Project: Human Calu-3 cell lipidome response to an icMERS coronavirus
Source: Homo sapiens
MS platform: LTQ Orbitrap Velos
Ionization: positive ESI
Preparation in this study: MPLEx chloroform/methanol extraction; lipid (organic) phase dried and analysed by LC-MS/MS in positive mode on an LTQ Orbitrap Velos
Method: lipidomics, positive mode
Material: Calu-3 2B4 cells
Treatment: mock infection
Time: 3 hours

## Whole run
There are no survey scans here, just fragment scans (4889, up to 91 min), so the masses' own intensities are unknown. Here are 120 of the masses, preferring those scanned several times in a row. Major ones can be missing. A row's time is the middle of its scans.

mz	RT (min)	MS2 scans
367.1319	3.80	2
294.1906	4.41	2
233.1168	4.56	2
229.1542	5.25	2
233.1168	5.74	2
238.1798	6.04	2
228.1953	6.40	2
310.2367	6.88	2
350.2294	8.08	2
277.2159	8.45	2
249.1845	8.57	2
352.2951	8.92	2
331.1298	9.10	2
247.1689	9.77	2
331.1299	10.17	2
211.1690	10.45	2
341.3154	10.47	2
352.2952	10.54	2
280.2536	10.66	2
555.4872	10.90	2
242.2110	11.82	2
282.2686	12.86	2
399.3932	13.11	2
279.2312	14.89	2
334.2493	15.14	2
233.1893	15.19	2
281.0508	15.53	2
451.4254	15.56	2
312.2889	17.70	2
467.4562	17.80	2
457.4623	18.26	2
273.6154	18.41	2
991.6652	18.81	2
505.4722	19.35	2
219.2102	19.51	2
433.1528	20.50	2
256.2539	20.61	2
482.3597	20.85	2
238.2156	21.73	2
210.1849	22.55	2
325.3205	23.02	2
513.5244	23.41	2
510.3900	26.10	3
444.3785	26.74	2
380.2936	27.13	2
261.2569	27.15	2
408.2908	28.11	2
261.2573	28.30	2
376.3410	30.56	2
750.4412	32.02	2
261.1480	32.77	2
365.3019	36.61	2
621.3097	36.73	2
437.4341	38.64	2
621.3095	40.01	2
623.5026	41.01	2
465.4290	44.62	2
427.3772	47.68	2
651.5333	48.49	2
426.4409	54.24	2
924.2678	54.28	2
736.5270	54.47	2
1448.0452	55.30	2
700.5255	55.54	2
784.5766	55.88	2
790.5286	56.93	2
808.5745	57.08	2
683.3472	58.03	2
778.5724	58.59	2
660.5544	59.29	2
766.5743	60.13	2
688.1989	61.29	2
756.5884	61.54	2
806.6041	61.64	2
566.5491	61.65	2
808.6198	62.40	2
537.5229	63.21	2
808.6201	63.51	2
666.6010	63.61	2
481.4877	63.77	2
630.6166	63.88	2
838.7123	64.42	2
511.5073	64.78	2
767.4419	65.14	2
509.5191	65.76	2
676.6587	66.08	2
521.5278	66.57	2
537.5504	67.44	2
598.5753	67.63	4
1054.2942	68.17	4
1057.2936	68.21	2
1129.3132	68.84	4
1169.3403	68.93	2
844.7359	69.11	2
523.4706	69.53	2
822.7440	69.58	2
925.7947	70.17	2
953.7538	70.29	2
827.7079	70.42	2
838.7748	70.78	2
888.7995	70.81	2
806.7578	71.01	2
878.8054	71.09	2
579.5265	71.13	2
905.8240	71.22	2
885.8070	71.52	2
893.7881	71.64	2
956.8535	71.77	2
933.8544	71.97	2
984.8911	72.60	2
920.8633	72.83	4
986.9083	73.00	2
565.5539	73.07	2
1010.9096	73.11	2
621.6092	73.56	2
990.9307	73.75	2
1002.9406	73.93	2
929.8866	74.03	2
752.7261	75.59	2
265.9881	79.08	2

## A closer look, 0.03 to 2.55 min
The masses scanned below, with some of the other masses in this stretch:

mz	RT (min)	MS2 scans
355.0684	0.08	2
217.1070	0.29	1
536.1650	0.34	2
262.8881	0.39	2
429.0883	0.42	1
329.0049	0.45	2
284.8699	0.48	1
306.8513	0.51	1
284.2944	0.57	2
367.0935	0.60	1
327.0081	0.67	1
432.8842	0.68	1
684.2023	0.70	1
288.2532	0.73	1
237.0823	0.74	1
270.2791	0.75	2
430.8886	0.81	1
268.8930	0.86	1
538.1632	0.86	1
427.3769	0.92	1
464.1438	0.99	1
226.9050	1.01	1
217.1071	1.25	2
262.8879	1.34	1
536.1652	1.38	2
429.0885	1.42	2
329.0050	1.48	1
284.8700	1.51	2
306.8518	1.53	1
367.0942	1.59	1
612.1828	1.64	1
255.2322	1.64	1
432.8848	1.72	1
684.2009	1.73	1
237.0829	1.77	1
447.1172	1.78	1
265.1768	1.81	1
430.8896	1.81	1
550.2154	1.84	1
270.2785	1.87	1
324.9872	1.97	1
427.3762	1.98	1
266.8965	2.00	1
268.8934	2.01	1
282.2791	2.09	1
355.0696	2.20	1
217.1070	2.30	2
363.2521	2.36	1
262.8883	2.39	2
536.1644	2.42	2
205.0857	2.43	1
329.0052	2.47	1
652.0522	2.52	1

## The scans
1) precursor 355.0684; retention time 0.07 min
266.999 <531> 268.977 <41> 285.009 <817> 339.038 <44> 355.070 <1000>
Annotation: Likely siloxane background ion. Confidence 0.95.

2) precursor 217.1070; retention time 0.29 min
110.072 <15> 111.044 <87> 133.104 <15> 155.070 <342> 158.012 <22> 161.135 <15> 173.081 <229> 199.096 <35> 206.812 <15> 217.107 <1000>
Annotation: Formula only (level 4): C10H16O5, [M+H]+.
Fragment ions: 217.107 C10H17O5+ precursor; 199.096 C10H15O4+ (loss of H2O); 173.081 C8H13O4+ (loss of C2H4O); 155.070 C8H11O3+ (loss of C2H6O2); 111.044 C6H7O2+

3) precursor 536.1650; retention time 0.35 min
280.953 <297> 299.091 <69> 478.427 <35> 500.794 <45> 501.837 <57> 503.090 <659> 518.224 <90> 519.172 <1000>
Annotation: Likely siloxane background ion. A better scan would help confirm this. Confidence 0.93.

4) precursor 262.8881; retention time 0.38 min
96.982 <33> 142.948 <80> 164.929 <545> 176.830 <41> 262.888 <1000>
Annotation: Likely inorganic or metal-containing ion. Confidence 0.65.

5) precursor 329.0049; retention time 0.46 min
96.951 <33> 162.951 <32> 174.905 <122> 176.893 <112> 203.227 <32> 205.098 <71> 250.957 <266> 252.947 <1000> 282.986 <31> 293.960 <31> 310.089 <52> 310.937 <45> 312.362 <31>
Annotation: Likely inorganic or metal-containing ion. Confidence 0.65.

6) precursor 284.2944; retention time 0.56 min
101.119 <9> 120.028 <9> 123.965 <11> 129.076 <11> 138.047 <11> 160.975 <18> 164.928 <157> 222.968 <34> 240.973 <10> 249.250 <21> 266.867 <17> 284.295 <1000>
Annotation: Ion formula probably C18H38NO+. A better scan would help confirm this.

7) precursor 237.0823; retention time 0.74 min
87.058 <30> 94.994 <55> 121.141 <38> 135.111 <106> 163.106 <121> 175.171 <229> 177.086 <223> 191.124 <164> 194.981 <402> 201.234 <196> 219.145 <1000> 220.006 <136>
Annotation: Likely inorganic or metal-containing ion. A better scan would help confirm this. Confidence 0.91.

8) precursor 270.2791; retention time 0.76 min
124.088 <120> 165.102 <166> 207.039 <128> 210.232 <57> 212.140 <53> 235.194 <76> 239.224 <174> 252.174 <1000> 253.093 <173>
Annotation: Ion formula probably C17H36NO+. A better scan would help confirm this. Some main peaks are unassigned, so the spectrum may be mixed.

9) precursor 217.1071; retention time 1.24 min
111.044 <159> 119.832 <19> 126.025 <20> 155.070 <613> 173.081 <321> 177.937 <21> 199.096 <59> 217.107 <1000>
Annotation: Ion C10H17O5+; neutral C10H16O5, RDBE 3; structure open.
Fragment ions: 217.107 C10H17O5+ precursor; 199.096 C10H15O4+ (loss of H2O); 173.081 C8H13O4+ (loss of C2H4O); 155.070 C8H11O3+ (loss of C2H6O2); 111.044 C6H7O2+

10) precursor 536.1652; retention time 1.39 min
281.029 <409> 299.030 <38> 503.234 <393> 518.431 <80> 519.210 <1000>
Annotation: Likely siloxane background ion. A better scan would help confirm this. Confidence 0.93.

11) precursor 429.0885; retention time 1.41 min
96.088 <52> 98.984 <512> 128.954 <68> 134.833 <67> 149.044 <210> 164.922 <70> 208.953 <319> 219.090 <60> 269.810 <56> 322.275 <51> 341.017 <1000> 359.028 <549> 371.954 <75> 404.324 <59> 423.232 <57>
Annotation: Likely siloxane background ion. Confidence 0.95.

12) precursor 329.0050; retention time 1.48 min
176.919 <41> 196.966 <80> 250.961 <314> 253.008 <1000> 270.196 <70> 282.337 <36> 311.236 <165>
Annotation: Likely inorganic or metal-containing ion. A better scan would help confirm this. Confidence 0.78.

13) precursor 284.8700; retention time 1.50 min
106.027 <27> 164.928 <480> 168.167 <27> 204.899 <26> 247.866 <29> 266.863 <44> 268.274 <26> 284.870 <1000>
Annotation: Likely inorganic or metal-containing ion. Confidence 0.65.

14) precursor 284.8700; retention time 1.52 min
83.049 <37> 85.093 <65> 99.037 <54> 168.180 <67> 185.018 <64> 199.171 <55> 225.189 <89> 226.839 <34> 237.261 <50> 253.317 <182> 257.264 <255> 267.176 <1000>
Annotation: Likely inorganic or metal-containing ion. A better scan would help confirm this. Confidence 0.78.

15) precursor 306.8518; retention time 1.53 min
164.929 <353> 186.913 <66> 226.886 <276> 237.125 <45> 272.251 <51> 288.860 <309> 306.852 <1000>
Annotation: Likely inorganic or metal-containing ion. A better scan would help confirm this. Confidence 0.78.

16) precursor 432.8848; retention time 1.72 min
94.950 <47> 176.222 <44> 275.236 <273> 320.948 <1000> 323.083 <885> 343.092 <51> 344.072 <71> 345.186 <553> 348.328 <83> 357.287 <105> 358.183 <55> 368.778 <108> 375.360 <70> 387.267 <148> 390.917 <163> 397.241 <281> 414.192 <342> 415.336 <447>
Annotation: Likely inorganic or metal-containing ion. A better scan would help confirm this. Confidence 0.73.

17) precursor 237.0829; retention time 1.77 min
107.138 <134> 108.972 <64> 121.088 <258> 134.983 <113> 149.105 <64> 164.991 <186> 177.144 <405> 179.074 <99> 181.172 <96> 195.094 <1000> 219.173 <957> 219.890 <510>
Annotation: Likely inorganic or metal-containing ion. A better scan would help confirm this. Confidence 0.91.

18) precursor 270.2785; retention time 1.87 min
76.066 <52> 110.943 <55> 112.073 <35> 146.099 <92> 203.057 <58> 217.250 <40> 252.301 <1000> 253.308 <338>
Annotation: Ion formula probably C17H36NO+. Some main peaks are unassigned, so the spectrum may be mixed.

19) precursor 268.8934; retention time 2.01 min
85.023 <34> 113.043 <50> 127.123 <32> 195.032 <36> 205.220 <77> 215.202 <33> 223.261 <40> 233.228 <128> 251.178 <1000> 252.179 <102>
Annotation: Likely inorganic or metal-containing ion. A better scan would help confirm this. Confidence 0.69.

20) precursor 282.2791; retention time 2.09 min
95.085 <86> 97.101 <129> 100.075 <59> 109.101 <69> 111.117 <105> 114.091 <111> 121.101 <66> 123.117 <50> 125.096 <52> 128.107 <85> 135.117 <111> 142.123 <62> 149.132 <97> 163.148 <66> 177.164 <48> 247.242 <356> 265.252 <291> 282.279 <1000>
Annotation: A weak lead: FA 18:1 amide, C18H35NO, [M+H]+. Confidence 0.61.
Fragment ions: 282.279 C18H36NO+ precursor; 265.252 C18H33O+ (loss of NH3); 247.242 C18H31+ (loss of H2O + NH3); 149.132 C11H17+; 142.123 C8H16NO+; 135.117 C10H15+; 128.107 C7H14NO+; 125.096 C8H13O+; 123.117 C9H15+; 121.101 C9H13+; 114.091 C6H12NO+; 111.117 C8H15+; 109.101 C8H13+; 100.075 C5H10NO+; 97.101 C7H13+; 95.085 C7H11+

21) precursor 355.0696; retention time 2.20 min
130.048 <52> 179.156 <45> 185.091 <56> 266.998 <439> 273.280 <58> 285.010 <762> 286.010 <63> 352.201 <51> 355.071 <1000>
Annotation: Likely siloxane background ion. Confidence 0.95.

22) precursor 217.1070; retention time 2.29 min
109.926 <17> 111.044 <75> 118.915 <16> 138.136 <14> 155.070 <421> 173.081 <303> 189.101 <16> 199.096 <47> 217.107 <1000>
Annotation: Best formula C10H16O5 as [M+H]+; not identified further.
Fragment ions: 217.107 C10H17O5+ precursor; 199.096 C10H15O4+ (loss of H2O); 173.081 C8H13O4+ (loss of C2H4O); 155.070 C8H11O3+ (loss of C2H6O2); 111.044 C6H7O2+

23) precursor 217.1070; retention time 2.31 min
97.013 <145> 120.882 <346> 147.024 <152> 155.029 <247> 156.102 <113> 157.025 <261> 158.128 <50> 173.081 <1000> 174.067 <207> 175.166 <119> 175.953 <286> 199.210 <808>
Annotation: Low-mass fragments fit 173.081 C8H13O4+, 156.102 C8H14NO2+. Formula: undetermined. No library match.

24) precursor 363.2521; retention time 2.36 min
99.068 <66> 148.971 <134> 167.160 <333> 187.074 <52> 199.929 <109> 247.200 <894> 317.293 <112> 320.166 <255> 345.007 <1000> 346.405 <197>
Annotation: Ion formula probably C22H35O4+. A better scan would help confirm this. Some main peaks are unassigned, so the spectrum may be mixed.

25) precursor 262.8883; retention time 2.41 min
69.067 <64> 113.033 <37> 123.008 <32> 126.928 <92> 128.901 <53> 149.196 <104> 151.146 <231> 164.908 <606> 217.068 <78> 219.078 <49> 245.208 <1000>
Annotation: Likely inorganic or metal-containing ion. A better scan would help confirm this. Confidence 0.78.

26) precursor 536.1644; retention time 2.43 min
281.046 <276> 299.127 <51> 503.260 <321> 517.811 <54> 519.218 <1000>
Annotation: Likely siloxane background ion. A better scan would help confirm this. Confidence 0.93.

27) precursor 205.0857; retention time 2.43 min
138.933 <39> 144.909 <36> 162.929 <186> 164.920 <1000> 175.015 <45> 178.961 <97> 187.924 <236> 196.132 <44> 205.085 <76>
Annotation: Likely inorganic or metal-containing ion. Confidence 0.80.

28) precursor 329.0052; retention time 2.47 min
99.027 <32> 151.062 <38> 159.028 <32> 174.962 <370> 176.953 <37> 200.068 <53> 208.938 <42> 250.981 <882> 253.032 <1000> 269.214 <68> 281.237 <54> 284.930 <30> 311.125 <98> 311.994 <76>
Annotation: Likely inorganic or metal-containing ion. A better scan would help confirm this. Confidence 0.77.

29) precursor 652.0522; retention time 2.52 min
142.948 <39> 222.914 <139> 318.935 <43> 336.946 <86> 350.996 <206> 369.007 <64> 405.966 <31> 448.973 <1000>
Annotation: Likely inorganic or metal-containing ion. Confidence 0.80.

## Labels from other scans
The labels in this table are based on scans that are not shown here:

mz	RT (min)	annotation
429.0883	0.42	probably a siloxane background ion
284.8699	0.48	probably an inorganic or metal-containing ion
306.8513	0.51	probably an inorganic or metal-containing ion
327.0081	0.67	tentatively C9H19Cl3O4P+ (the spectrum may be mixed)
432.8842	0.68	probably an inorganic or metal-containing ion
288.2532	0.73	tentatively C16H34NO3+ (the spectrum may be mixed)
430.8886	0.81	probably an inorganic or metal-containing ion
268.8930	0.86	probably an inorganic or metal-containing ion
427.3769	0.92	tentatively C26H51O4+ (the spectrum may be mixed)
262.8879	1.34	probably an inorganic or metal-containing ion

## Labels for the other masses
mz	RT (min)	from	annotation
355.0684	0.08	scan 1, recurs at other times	probably a siloxane background ion (perhaps background, or a peak's tail)
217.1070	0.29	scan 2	probably C10H16O5 [M+H]+
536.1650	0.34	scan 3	probably a siloxane background ion
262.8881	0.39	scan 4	probably an inorganic or metal-containing ion
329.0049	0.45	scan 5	probably an inorganic or metal-containing ion
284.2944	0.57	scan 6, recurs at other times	tentatively C18H38NO+ (perhaps background, or a peak's tail)
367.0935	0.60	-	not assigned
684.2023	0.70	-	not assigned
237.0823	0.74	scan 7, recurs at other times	probably an inorganic or metal-containing ion (perhaps background, or a peak's tail)
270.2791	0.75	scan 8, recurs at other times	tentatively C17H36NO+ (the spectrum may be mixed) (perhaps background, or a peak's tail)
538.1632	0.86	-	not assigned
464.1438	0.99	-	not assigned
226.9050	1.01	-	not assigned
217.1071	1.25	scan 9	C10H17O5+
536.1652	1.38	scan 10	probably a siloxane background ion
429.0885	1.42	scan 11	probably a siloxane background ion
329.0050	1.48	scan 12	probably an inorganic or metal-containing ion
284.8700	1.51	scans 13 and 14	probably an inorganic or metal-containing ion
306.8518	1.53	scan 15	probably an inorganic or metal-containing ion
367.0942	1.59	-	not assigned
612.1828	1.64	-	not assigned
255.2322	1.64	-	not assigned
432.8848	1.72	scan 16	probably an inorganic or metal-containing ion
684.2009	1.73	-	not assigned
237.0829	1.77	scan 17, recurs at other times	probably an inorganic or metal-containing ion (perhaps background, or a peak's tail)
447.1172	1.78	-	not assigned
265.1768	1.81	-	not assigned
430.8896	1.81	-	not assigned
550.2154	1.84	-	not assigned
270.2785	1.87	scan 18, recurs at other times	tentatively C17H36NO+ (the spectrum may be mixed) (perhaps background, or a peak's tail)
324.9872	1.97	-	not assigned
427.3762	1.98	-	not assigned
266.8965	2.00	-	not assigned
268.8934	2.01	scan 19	probably an inorganic or metal-containing ion
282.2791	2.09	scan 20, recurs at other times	tentatively FA 18:1 amide, C18H35NO [M+H]+, usually a lab contaminant (perhaps background, or a peak's tail)
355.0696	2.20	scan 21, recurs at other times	probably a siloxane background ion (perhaps background, or a peak's tail)
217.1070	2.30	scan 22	probably C10H16O5 [M+H]+
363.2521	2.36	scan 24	tentatively C22H35O4+ (the spectrum may be mixed)
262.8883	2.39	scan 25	probably an inorganic or metal-containing ion
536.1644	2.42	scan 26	probably a siloxane background ion
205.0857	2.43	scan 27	probably an inorganic or metal-containing ion
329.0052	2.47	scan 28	probably an inorganic or metal-containing ion
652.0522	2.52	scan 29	probably an inorganic or metal-containing ion